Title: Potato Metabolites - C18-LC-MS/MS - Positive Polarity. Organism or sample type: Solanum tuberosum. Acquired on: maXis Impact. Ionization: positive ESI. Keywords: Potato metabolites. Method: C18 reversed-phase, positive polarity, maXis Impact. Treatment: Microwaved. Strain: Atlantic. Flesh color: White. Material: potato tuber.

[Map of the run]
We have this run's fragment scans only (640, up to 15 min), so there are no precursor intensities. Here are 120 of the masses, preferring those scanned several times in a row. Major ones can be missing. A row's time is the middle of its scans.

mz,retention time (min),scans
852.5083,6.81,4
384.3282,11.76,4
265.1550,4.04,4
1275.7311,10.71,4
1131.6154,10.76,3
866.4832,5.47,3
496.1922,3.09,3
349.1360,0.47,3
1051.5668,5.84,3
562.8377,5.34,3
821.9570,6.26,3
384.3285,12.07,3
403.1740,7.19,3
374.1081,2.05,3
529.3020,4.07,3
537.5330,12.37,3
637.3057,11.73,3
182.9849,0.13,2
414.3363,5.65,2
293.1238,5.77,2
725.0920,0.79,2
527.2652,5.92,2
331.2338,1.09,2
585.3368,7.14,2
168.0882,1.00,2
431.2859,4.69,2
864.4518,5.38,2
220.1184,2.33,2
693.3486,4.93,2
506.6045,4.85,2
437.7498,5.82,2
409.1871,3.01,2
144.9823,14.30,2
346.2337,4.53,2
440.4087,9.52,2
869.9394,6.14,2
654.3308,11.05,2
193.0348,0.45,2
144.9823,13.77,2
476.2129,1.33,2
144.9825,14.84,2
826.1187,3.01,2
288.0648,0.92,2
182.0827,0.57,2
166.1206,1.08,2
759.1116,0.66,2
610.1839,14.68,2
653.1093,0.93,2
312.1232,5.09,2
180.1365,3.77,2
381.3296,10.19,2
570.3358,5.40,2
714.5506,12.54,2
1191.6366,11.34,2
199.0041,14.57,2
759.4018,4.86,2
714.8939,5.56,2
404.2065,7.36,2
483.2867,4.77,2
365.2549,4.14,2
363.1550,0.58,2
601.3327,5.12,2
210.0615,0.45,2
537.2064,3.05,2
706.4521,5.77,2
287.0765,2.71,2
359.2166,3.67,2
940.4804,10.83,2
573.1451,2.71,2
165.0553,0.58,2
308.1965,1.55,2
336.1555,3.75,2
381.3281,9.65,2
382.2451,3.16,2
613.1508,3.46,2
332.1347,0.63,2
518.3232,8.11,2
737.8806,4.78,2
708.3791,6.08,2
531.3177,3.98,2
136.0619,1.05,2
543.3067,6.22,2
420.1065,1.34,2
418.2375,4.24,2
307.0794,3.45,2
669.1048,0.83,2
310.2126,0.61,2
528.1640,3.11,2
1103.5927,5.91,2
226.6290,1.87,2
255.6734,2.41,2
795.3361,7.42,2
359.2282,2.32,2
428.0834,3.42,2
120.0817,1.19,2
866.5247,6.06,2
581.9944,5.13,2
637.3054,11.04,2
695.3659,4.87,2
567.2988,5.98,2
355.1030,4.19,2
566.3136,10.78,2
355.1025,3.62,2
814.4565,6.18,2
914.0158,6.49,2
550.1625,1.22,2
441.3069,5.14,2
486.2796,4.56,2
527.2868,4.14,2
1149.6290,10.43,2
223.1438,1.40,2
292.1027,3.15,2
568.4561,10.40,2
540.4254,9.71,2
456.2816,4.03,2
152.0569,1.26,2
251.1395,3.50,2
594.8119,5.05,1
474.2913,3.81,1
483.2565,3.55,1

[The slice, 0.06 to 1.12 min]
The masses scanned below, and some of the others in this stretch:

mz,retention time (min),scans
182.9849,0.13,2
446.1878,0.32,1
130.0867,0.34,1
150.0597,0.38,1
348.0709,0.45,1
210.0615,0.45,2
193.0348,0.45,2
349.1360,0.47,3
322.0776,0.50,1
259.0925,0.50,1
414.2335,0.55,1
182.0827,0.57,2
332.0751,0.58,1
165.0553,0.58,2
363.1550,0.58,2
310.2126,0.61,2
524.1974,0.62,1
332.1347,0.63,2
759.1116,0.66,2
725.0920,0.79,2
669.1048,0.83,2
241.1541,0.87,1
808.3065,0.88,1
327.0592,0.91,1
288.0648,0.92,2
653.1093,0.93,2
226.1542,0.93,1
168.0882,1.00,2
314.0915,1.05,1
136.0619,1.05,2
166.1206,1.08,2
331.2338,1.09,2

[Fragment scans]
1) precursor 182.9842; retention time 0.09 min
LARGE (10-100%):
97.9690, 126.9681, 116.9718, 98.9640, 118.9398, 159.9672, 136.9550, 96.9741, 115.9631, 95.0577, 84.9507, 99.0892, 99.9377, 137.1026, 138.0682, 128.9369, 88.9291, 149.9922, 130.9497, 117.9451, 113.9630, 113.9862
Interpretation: Reads as inorganic or metal-containing ion. This scan alone may not settle the call. Confidence 0.76.

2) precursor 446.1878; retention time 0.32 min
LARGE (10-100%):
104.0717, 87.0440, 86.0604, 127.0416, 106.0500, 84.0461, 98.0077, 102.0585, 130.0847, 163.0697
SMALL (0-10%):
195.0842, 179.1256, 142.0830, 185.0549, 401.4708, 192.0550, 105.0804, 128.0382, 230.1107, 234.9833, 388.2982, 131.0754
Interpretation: By mass alone: 106.0500 C3H8NO3+, 104.0717 C4H10NO2+, 87.0440 C4H7O2+, 86.0604 C4H8NO+.

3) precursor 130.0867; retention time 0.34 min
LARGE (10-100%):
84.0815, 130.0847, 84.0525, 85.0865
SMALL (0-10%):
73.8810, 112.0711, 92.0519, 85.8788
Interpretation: Likely formula C6H11NO2 ([M+H]+, ion C6H12NO2+). Confidence 0.95.
Peak assignments: 130.0847 precursor; 84.0815 C5H10N+ (loss of CH2O2)
Candidates for C6H11NO2 [M+H]+, with the chance of each: Pipecolic acid, O=C(O)C1CCCCN1 14%; none of these 86%

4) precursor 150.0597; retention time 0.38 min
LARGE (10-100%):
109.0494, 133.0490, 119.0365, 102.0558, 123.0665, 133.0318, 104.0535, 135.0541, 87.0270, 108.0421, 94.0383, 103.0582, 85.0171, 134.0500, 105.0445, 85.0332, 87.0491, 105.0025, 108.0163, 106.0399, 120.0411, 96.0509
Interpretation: Ion formula probably C5H12NO2S+. Some main peaks are unassigned, so the spectrum may be mixed.

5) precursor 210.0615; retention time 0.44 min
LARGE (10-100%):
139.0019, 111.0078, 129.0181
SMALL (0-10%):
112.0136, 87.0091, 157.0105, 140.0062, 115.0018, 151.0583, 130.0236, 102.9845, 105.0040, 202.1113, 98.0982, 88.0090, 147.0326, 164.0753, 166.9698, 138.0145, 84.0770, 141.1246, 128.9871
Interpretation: [M+NH4]+ of C6H8O7, probably Citric acid, O=C(O)CC(O)(CC(=O)O)C(=O)O. Confidence 0.78. Class: Carboxylic acids and derivatives.
Peak assignments: 129.0181 C5H5O4+; 111.0078 C5H3O3+
Candidates for C6H8O7 [M+NH4]+, with the chance of each: Citric acid, O=C(O)CC(O)(CC(=O)O)C(=O)O 78%; none of these 22%

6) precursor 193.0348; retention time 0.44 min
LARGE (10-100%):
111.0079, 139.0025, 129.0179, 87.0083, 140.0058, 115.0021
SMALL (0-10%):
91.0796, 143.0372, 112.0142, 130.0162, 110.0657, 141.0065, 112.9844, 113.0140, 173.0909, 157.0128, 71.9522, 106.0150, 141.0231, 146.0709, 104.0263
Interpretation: Comes out with scan 5, and the two masses fit one molecule, C6H8O7, as [M+NH4]+ there and [M+H]+ here. [M+H]+ of C6H8O7, probably Citric acid, O=C(O)CC(O)(CC(=O)O)C(=O)O. Confidence 0.82. Class: Carboxylic acids and derivatives.
Peak assignments: 157.0128 C6H5O5+ (loss of 2 H2O); 129.0179 C5H5O4+ (loss of CH2O2 + H2O); 115.0021 C4H3O4+ (loss of C2H6O3); 111.0079 C5H3O3+; 87.0083 C3H3O3+ (loss of C3H6O4)
Candidates for C6H8O7 [M+H]+, with the chance of each: Citric acid, O=C(O)CC(O)(CC(=O)O)C(=O)O 82%; none of these 18%

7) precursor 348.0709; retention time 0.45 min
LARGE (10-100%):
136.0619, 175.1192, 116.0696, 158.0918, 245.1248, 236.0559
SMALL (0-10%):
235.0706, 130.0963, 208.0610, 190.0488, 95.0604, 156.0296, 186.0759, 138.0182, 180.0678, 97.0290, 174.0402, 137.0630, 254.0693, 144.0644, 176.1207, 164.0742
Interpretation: Likely adenosine 5'-monophosphate, Nc1ncnc2c1ncn2C1OC(COP(=O)(O)O)C(O)C1O or a close isomer (C10H14N5O7P, [M+H]+). Confidence 0.78.
Peak assignments: 158.0918 C6H12N3O2+ (loss of C4H3N2O5P); 144.0644 C6H10NO3+; 138.0182 C6H4NO3+; 136.0619 C5H6N5+; 130.0963 C5H12N3O+; 116.0696 C5H10NO2+; 97.0290 C5H5O2+; 95.0604 C5H7N2+
Candidates for C10H14N5O7P [M+H]+, with the chance of each: adenosine 5'-monophosphate, Nc1ncnc2c1ncn2C1OC(COP(=O)(O)O)C(O)C1O 14%; 2'-Adenylic acid, Nc1ncnc2c1ncn2C1OC(CO)C(O)C1OP(=O)(O)O 5%; Nc1ncnc2c1ncn2C1(O)OCC(OCP(=O)(O)O)C1O 4%; 3'-AMP, Nc1ncnc2c1ncn2C1OC(CO)C(OP(=O)(O)O)C1O 3%; none of these 74%

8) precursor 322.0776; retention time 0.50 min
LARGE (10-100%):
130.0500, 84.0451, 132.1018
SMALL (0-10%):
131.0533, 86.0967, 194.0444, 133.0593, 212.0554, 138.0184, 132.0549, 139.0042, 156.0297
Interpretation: Likely formula C11H15NO10 ([M+H]+, ion C11H16NO10+). Confidence 0.96. Class: Carboxylic acids and derivatives.
Peak assignments: 130.0500 C5H8NO3+ (loss of C6H8O7); 86.0967 C5H12N+; 84.0451 C4H6NO+
Candidates for C11H15NO10 [M+H]+, with the chance of each: O=C(O)CCC(NC(=O)CC(O)(CC(=O)O)C(=O)O)C(=O)O 35%; O=C(O)CCC(NC(=O)C(O)(CC(=O)O)CC(=O)O)C(=O)O 11%; NC(CCC(=O)OC(=O)CC(O)(CC(=O)O)C(=O)O)C(=O)O 9%; NC(CCC(=O)OC(CC(=O)O)(CC(=O)O)C(=O)O)C(=O)O 8%; NC(CCC(=O)OC(C(=O)O)C(CC(=O)O)C(=O)O)C(=O)O 7%; none of these 30%

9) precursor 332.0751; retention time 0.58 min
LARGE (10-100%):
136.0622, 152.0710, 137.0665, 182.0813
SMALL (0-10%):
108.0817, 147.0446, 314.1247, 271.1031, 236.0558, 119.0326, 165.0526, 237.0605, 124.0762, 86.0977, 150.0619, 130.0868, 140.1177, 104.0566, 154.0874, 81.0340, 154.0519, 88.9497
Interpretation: Likely Deoxyadenosine monophosphate, Nc1ncnc2c1ncn2C1CC(O)C(COP(=O)(O)O)O1 or a close isomer (C10H14N5O6P, [M+H]+). Confidence 0.88.
Peak assignments: 152.0710 C8H10NO2+ (loss of C2H5N4O4P); 140.1177 C7H14N3+ (loss of C3HN2O6P); 130.0868 C6H12NO2+; 124.0762 C7H10NO+; 108.0817 C7H10N+
Candidates for C10H14N5O6P [M+H]+, with the chance of each: Deoxyadenosine monophosphate, Nc1ncnc2c1ncn2C1CC(O)C(COP(=O)(O)O)O1 48%; Nc1ncnc2c1ncn2C1CC(OP(=O)(O)O)C(CO)O1 5%; none of these 47%

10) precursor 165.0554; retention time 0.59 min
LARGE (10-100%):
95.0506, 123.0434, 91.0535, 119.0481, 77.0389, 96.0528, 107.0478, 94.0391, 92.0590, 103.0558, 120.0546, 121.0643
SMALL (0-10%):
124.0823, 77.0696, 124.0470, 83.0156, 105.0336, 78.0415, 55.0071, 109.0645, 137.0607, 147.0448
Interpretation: Ion formula C9H9O3+; adduct and structure open. This scan alone may not settle the call. Confidence 0.92.
Peak assignments: 147.0448 C9H7O2+ (loss of H2O); 137.0607 C8H9O2+ (loss of CO); 123.0434 C7H7O2+ (loss of C2H2O); 121.0643 C8H9O+ (loss of CO2); 119.0481 C8H7O+ (loss of CH2O2); 109.0645 C7H9O+ (loss of C2O2); 107.0478 C7H7O+ (loss of C2H2O2); 105.0336 C7H5O+ (loss of C2H4O2); 91.0535 C7H7+ (loss of C2H2O3); 77.0389 C6H5+ (loss of C3H4O3)

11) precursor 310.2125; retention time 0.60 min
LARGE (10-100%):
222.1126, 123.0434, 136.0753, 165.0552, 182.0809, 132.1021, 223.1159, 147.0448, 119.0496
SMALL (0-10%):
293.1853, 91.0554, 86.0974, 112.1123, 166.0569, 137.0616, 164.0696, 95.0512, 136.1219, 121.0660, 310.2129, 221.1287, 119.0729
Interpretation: Ion formula probably C16H28N3O3+. Confidence 0.66.
Peak assignments: 310.2129 precursor; 293.1853 C16H25N2O3+ (loss of NH3); 222.1126 C12H16NO3+ (loss of C4H12N2); 182.0809 C9H12NO3+ (loss of C7H16N2); 165.0552 C9H9O3+ (loss of C7H19N3); 164.0696 C9H10NO2+ (loss of C7H18N2O); 147.0448 C9H7O2+; 136.0753 C8H10NO+ (loss of C8H18N2O2); 132.1021 C6H14NO2+ (loss of C10H14N2O); 123.0434 C7H7O2+ (loss of C9H21N3O); 119.0496 C8H7O+ (loss of C8H21N3O2); 112.1123 C7H14N+ (loss of C9H14N2O3); 86.0974 C5H12N+
Candidates for C16H27N3O3 [M+H]+, with the chance of each: NCCCNCCCCNC(=O)CCc1ccc(O)c(O)c1 38%; NCCCCNCCCNC(=O)CCc1ccc(O)c(O)c1 13%; none of these 49%

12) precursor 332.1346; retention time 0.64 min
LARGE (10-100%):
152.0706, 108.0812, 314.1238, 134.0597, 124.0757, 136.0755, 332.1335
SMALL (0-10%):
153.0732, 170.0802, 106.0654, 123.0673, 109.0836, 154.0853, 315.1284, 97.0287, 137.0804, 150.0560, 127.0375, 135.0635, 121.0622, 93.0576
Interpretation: [M+H]+ of C14H21NO8; a weak lead is Pyridoxine + O-Hex, Cc1ncc(COC2OC(CO)C(O)C(O)C2O)c(CO)c1O or something close to it. Confidence 0.67. Class: Pyridines and derivatives.
Peak assignments: 332.1335 precursor; 314.1238 C14H20NO7+ (loss of H2O); 170.0802 C8H12NO3+ (loss of C6H10O5); 152.0706 C8H10NO2+ (loss of C6H12O6); 136.0755 C8H10NO+ (loss of C6H12O7); 134.0597 C8H8NO+ (loss of C6H14O7); 124.0757 C7H10NO+; 108.0812 C7H10N+; 106.0654 C7H8N+
Candidates for C14H21NO8 [M+H]+, with the chance of each: Pyridoxine + O-Hex, Cc1ncc(COC2OC(CO)C(O)C(O)C2O)c(CO)c1O 24%; Cc1ncc(COCC2OC(O)C(O)C(O)C2O)c(CO)c1O 6%; Cc1ncc(COC2(CO)OC(CO)C(O)C2O)c(CO)c1O 4%; none of these 66%

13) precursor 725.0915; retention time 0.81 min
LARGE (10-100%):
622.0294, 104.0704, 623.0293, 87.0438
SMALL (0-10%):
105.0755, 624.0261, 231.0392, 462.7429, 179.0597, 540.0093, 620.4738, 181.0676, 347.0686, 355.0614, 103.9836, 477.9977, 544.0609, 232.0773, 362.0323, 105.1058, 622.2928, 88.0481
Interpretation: By mass alone: 104.0704 C4H10NO2+, 87.0438 C4H7O2+.

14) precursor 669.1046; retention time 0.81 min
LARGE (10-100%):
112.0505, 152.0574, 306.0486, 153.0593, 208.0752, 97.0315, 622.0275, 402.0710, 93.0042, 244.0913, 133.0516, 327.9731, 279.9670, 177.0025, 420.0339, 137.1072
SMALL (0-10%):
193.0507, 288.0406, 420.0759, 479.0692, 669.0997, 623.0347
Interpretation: Ion formula probably C19H27N8O15P2+. Confidence 0.58.
Peak assignments: 669.0997 precursor; 137.1072 C8H13N2+; 112.0505 C4H6N3O+
Candidates for C19H26N8O15P2 [M+H]+, with the chance of each: Nc1ccn(C2OC(COP(=O)(O)OC3C(O)C(COP(=O)(O)O)OC3n3cnc4c(=O)[nH]c(N)nc43)C(O)C2O)c(=O)n1 14%; Nc1ccn(C2OC(COP(=O)(O)O)C(OP(=O)(O)OCC3OC(n4cnc5c(=O)[nH]c(N)nc54)C(O)C3O)C2O)c(=O)n1 9%; Nc1ccn(C2OC(COP(=O)(O)OP(=O)(O)OCC3OC(n4cnc5c(=O)[nH]c(N)nc54)C(O)C3O)C(O)C2O)c(=O)n1 7%; Nc1ccn(C2OC(COP(=O)(O)OC3C(COP(=O)(O)O)OC(n4cnc5c(O)nc(N)nc54)C3O)C(O)C2O)c(=O)n1 6%; Nc1ccn(C2OC(CO)C(OP(=O)(O)OCC3OC(n4cnc5c(=O)[nH]c(N)nc54)C(O)C3OP(=O)(O)O)C2O)c(=O)n1 6%; none of these 58%

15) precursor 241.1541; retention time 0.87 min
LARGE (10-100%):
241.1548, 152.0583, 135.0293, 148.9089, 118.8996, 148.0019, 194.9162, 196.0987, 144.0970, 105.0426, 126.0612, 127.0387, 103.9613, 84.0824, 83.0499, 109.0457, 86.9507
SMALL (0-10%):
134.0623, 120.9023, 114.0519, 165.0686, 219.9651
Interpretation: Ion formula probably C12H21N2O3+.

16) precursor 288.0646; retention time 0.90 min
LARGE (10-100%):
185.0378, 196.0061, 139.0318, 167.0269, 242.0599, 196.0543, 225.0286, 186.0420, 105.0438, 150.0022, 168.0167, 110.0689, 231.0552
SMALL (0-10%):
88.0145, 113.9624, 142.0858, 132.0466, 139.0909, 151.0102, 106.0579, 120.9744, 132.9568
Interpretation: Likely formula C10H13N3O5S ([M+H]+, ion C10H14N3O5S+). Confidence 0.95. Class: Carboxylic acids and derivatives.
Peak assignments: 242.0599 C9H12N3O3S+ (loss of CH2O2); 231.0552 C9H13NO4S+•; 196.0543 C8H10N3OS+ (loss of C2H4O4); 196.0061 C8H6NO3S+ (loss of C2H8N2O2); 185.0378 C7H9N2O2S+ (loss of C3H5NO3); 168.0167 C6H4N2O4+•; 167.0269 C7H7N2OS+ (loss of C3H7NO4); 142.0858 C7H12NO2+ (loss of C3H2N2O3S); 139.0318 C6H7N2S+ (loss of C4H7NO5); 132.0466 C5H10NOS+ (loss of C5H4N2O4); 105.0438 C6H5N2+ (loss of C4H9NO5S)
Candidates for C10H13N3O5S [M+H]+, with the chance of each: NC(CCc1nc(C(=O)NCC(=O)O)cs1)C(=O)O 18%; none of these 82%

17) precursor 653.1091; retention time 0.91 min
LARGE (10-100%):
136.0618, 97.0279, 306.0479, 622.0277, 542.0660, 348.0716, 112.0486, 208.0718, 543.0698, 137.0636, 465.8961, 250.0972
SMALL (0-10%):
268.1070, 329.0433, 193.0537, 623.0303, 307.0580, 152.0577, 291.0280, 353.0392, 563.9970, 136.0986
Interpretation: Likely formula C19H26N8O14P2 ([M+H]+, ion C19H27N8O14P2+). Confidence 0.80. Class: Pyrimidine nucleotides.
Peak assignments: 136.0618 C5H6N5+; 97.0279 C5H5O2+
Candidates for C19H26N8O14P2 [M+H]+, with the chance of each: Nc1ccn(C2OC(COP(=O)(O)OC3C(CO)OC(n4cnc5c(N)ncnc54)C3O)C(OP(=O)(O)O)C2O)c(=O)n1 20%; Nc1ccn(C2OC(CO)C(OP(=O)(O)OP(=O)(O)OCC3OC(n4cnc5c(N)ncnc54)C(O)C3O)C2O)c(=O)n1 7%; Nc1ccn(C2OC(COP(=O)(O)OC3C(CO)OC(n4cnc5c(N)ncnc54)C3OP(=O)(O)O)C(O)C2O)c(=O)n1 5%; Nc1ccn(C2OC(COP(=O)(OC3C(CO)OC(n4cnc5c(N)ncnc54)C3O)OP(=O)(O)O)C(O)C2O)c(=O)n1 5%; Nc1ccn(C2OC(COP(=O)(O)O)C(OP(=O)(O)OCC3OC(n4cnc5c(N)ncnc54)C(O)C3O)C2O)c(=O)n1 (in silico) 4%; none of these 59%

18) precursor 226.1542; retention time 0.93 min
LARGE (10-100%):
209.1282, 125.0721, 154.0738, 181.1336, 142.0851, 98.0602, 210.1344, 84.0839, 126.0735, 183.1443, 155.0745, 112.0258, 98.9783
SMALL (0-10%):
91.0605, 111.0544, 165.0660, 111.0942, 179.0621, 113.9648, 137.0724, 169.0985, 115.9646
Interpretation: Ion formula probably C11H20N3O2+. Confidence 0.75.
Peak assignments: 209.1282 C11H17N2O2+ (loss of NH3); 181.1336 C10H17N2O+ (loss of CH3NO); 154.0738 C7H10N2O2+•; 142.0851 C7H12NO2+ (loss of C4H8N2); 112.0258 C4H4N2O2+•; 111.0544 C5H7N2O+ (loss of C6H13NO); 98.0602 C5H8NO+ (loss of C6H12N2O)

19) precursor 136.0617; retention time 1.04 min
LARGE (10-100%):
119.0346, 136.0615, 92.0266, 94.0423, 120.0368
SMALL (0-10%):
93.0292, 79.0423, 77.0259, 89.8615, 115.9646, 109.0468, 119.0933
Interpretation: Ion formula C5H6N5+; adduct and structure open. Confidence 0.96. Class: Imidazopyrimidines. This scan alone may not settle the call.
Peak assignments: 136.0615 precursor; 119.0346 C5H3N4+ (loss of NH3)

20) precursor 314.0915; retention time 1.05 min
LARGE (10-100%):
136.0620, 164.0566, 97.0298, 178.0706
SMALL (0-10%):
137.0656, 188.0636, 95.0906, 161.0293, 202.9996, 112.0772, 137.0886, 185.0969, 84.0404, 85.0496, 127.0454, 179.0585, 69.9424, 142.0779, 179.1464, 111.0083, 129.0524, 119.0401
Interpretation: [M+H]+ of C11H15N5O4S; best candidate, uncertain: 5'-Deoxy-5'-(methylsulfinyl)adenosine, C[S+]([O-])CC1OC(n2cnc3c(N)ncnc32)C(O)C1O. Confidence 0.55.
Peak assignments: 179.0585 C4H11N4O2S+ (loss of C7H5NO2); 164.0566 C6H6N5O+ (loss of C5H10O3S); 136.0620 C5H6N5+ (loss of C6H10O4S); 111.0083 C5H3O3+
Candidates for C11H15N5O4S [M+H]+, with the chance of each: 5'-Deoxy-5'-(methylsulfinyl)adenosine, C[S+]([O-])CC1OC(n2cnc3c(N)ncnc32)C(O)C1O 55%; none of these 45%

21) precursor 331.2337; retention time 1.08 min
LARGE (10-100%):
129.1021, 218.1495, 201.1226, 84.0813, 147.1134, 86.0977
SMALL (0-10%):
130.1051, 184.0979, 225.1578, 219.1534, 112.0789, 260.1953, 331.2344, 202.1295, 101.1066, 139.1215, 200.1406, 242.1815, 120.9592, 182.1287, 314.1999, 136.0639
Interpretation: [M+H]+ of C15H30N4O4; a weak lead is Lys-Leu-Ala, CC(C)CC(NC(=O)C(N)CCCCN)C(=O)NC(C)C(=O)O or something close to it. Confidence 0.51.
Peak assignments: 331.2344 precursor; 260.1953 C12H26N3O3+ (loss of C3H5NO); 225.1578 C12H21N2O2+ (loss of C3H10N2O2); 218.1495 C9H20N3O3+ (loss of C6H11NO); 201.1226 C9H17N2O3+ (loss of C6H14N2O); 184.0979 C9H14NO3+ (loss of C6H17N3O); 147.1134 C6H15N2O2+ (loss of C9H16N2O2); 101.1066 C5H13N2+; 84.0813 C5H10N+

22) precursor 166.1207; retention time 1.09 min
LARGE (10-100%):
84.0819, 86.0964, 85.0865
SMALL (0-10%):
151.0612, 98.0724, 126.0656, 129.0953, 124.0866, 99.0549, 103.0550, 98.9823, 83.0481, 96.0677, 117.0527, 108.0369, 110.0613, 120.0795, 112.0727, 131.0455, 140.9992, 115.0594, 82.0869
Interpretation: By mass alone: 86.0964 C5H12N+, 84.0819 C5H10N+. Possible markers: 84.0819 (lysine or pipecolate immonium).

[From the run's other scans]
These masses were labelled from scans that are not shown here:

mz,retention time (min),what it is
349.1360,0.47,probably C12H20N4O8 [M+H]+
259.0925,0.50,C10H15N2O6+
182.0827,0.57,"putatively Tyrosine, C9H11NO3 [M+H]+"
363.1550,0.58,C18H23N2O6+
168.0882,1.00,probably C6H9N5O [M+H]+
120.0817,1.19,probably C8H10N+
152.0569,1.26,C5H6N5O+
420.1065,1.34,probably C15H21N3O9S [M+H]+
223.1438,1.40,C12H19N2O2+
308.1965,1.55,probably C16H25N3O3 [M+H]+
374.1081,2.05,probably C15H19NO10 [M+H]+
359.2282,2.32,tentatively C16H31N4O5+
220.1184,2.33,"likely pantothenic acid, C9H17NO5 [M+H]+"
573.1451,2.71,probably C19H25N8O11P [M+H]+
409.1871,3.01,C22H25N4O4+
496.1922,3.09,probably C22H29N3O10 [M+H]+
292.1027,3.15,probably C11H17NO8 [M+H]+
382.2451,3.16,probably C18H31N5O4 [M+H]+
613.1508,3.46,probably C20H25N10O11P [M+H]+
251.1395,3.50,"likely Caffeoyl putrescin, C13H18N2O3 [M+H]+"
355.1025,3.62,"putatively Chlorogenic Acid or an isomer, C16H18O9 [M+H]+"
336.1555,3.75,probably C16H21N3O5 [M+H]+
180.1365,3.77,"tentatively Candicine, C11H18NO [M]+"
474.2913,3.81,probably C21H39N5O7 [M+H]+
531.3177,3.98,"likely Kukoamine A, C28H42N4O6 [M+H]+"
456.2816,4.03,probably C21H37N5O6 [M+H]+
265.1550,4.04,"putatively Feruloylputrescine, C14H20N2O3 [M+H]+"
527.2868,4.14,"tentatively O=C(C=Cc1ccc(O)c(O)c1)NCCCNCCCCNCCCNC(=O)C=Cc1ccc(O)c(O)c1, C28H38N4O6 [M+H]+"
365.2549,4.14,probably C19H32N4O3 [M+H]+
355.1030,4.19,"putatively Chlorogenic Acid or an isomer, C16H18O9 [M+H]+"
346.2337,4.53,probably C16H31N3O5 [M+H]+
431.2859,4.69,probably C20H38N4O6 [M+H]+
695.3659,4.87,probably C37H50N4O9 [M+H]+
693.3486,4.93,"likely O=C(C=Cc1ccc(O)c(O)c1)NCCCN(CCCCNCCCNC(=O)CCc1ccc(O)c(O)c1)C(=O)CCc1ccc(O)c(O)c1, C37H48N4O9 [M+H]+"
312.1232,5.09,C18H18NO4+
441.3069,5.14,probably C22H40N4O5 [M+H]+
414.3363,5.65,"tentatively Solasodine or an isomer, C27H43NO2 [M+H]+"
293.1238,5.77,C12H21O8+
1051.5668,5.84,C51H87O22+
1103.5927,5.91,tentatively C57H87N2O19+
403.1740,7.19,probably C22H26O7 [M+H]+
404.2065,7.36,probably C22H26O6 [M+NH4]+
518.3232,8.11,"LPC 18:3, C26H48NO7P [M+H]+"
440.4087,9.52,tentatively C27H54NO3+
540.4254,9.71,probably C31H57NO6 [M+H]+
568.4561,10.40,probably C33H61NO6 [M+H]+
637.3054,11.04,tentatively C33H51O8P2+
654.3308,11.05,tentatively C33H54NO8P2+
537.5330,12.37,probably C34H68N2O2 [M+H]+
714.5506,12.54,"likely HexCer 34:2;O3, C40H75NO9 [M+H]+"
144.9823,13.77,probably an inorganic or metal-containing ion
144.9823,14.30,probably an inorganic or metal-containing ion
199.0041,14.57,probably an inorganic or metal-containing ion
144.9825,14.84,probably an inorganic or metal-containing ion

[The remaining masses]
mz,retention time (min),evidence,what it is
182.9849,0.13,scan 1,probably an inorganic or metal-containing ion
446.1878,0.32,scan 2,no label
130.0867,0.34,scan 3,probably C6H11NO2 [M+H]+
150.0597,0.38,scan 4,tentatively C5H12NO2S+ (the spectrum may be mixed)
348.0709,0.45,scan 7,"likely adenosine 5'-monophosphate or an isomer, C10H14N5O7P [M+H]+"
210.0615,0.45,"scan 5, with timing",probably [M+NH4]+ of the molecule that gives 193.0348 (likely Citric acid)
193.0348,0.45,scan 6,"likely Citric acid, C6H8O7 [M+H]+"
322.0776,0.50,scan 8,probably C11H15NO10 [M+H]+
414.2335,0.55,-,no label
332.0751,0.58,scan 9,"likely Deoxyadenosine monophosphate or an isomer, C10H14N5O6P [M+H]+"
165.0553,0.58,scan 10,probably C9H9O3+
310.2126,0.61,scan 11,tentatively C16H28N3O3+
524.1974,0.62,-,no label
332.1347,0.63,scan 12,"tentatively Pyridoxine + O-Hex or an isomer, C14H21NO8 [M+H]+"
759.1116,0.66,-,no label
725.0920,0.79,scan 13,no label
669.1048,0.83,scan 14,tentatively C19H27N8O15P2+
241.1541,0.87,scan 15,tentatively C12H21N2O3+
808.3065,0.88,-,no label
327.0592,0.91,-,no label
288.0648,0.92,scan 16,probably C10H13N3O5S [M+H]+
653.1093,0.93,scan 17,probably C19H26N8O14P2 [M+H]+
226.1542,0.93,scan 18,tentatively C11H20N3O2+
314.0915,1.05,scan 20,"tentatively 5'-Deoxy-5'-(methylsulfinyl)adenosine, C11H15N5O4S [M+H]+"
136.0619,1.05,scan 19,probably C5H6N5+
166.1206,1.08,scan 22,no label
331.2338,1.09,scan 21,"tentatively Lys-Leu-Ala or an isomer, C15H30N4O4 [M+H]+"
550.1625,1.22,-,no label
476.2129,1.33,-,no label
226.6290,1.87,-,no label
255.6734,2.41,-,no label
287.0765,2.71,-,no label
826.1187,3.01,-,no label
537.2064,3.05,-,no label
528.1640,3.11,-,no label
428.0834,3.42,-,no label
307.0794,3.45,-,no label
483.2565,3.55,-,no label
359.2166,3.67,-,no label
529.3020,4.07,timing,probably [2M+H]+ of the molecule that gives 265.1550 (putatively Feruloylputrescine)
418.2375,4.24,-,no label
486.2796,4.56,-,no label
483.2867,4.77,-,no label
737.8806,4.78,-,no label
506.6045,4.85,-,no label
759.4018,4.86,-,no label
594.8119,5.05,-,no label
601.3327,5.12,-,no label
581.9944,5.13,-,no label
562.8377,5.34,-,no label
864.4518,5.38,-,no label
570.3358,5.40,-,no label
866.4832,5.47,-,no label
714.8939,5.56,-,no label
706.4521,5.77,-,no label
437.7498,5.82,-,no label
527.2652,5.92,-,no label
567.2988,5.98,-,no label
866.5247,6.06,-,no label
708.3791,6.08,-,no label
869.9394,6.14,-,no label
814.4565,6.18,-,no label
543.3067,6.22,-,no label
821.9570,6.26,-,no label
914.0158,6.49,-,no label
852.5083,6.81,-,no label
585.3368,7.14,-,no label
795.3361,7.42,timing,probably [2M+Na]+ of the molecule that gives 404.2065 (C22H26O6)
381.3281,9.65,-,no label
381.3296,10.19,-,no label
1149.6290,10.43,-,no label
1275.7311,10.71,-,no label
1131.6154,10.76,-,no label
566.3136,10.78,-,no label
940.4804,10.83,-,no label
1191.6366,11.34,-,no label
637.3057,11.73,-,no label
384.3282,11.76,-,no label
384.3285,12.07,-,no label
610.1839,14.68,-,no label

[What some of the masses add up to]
- At 0.45 min, 2 masses probably come from one molecule, likely Citric acid (C6H8O7): 193.0348 [M+H]+ and 210.0615 [M+NH4]+.
- At 4.04 min, 2 masses probably come from one molecule, putatively Feruloylputrescine (C14H20N2O3): 265.1550 [M+H]+ and 529.3020 [2M+H]+.
- At 7.36 min, 2 masses probably come from one molecule, C22H26O6: 404.2065 [M+NH4]+ and 795.3361 [2M+Na]+.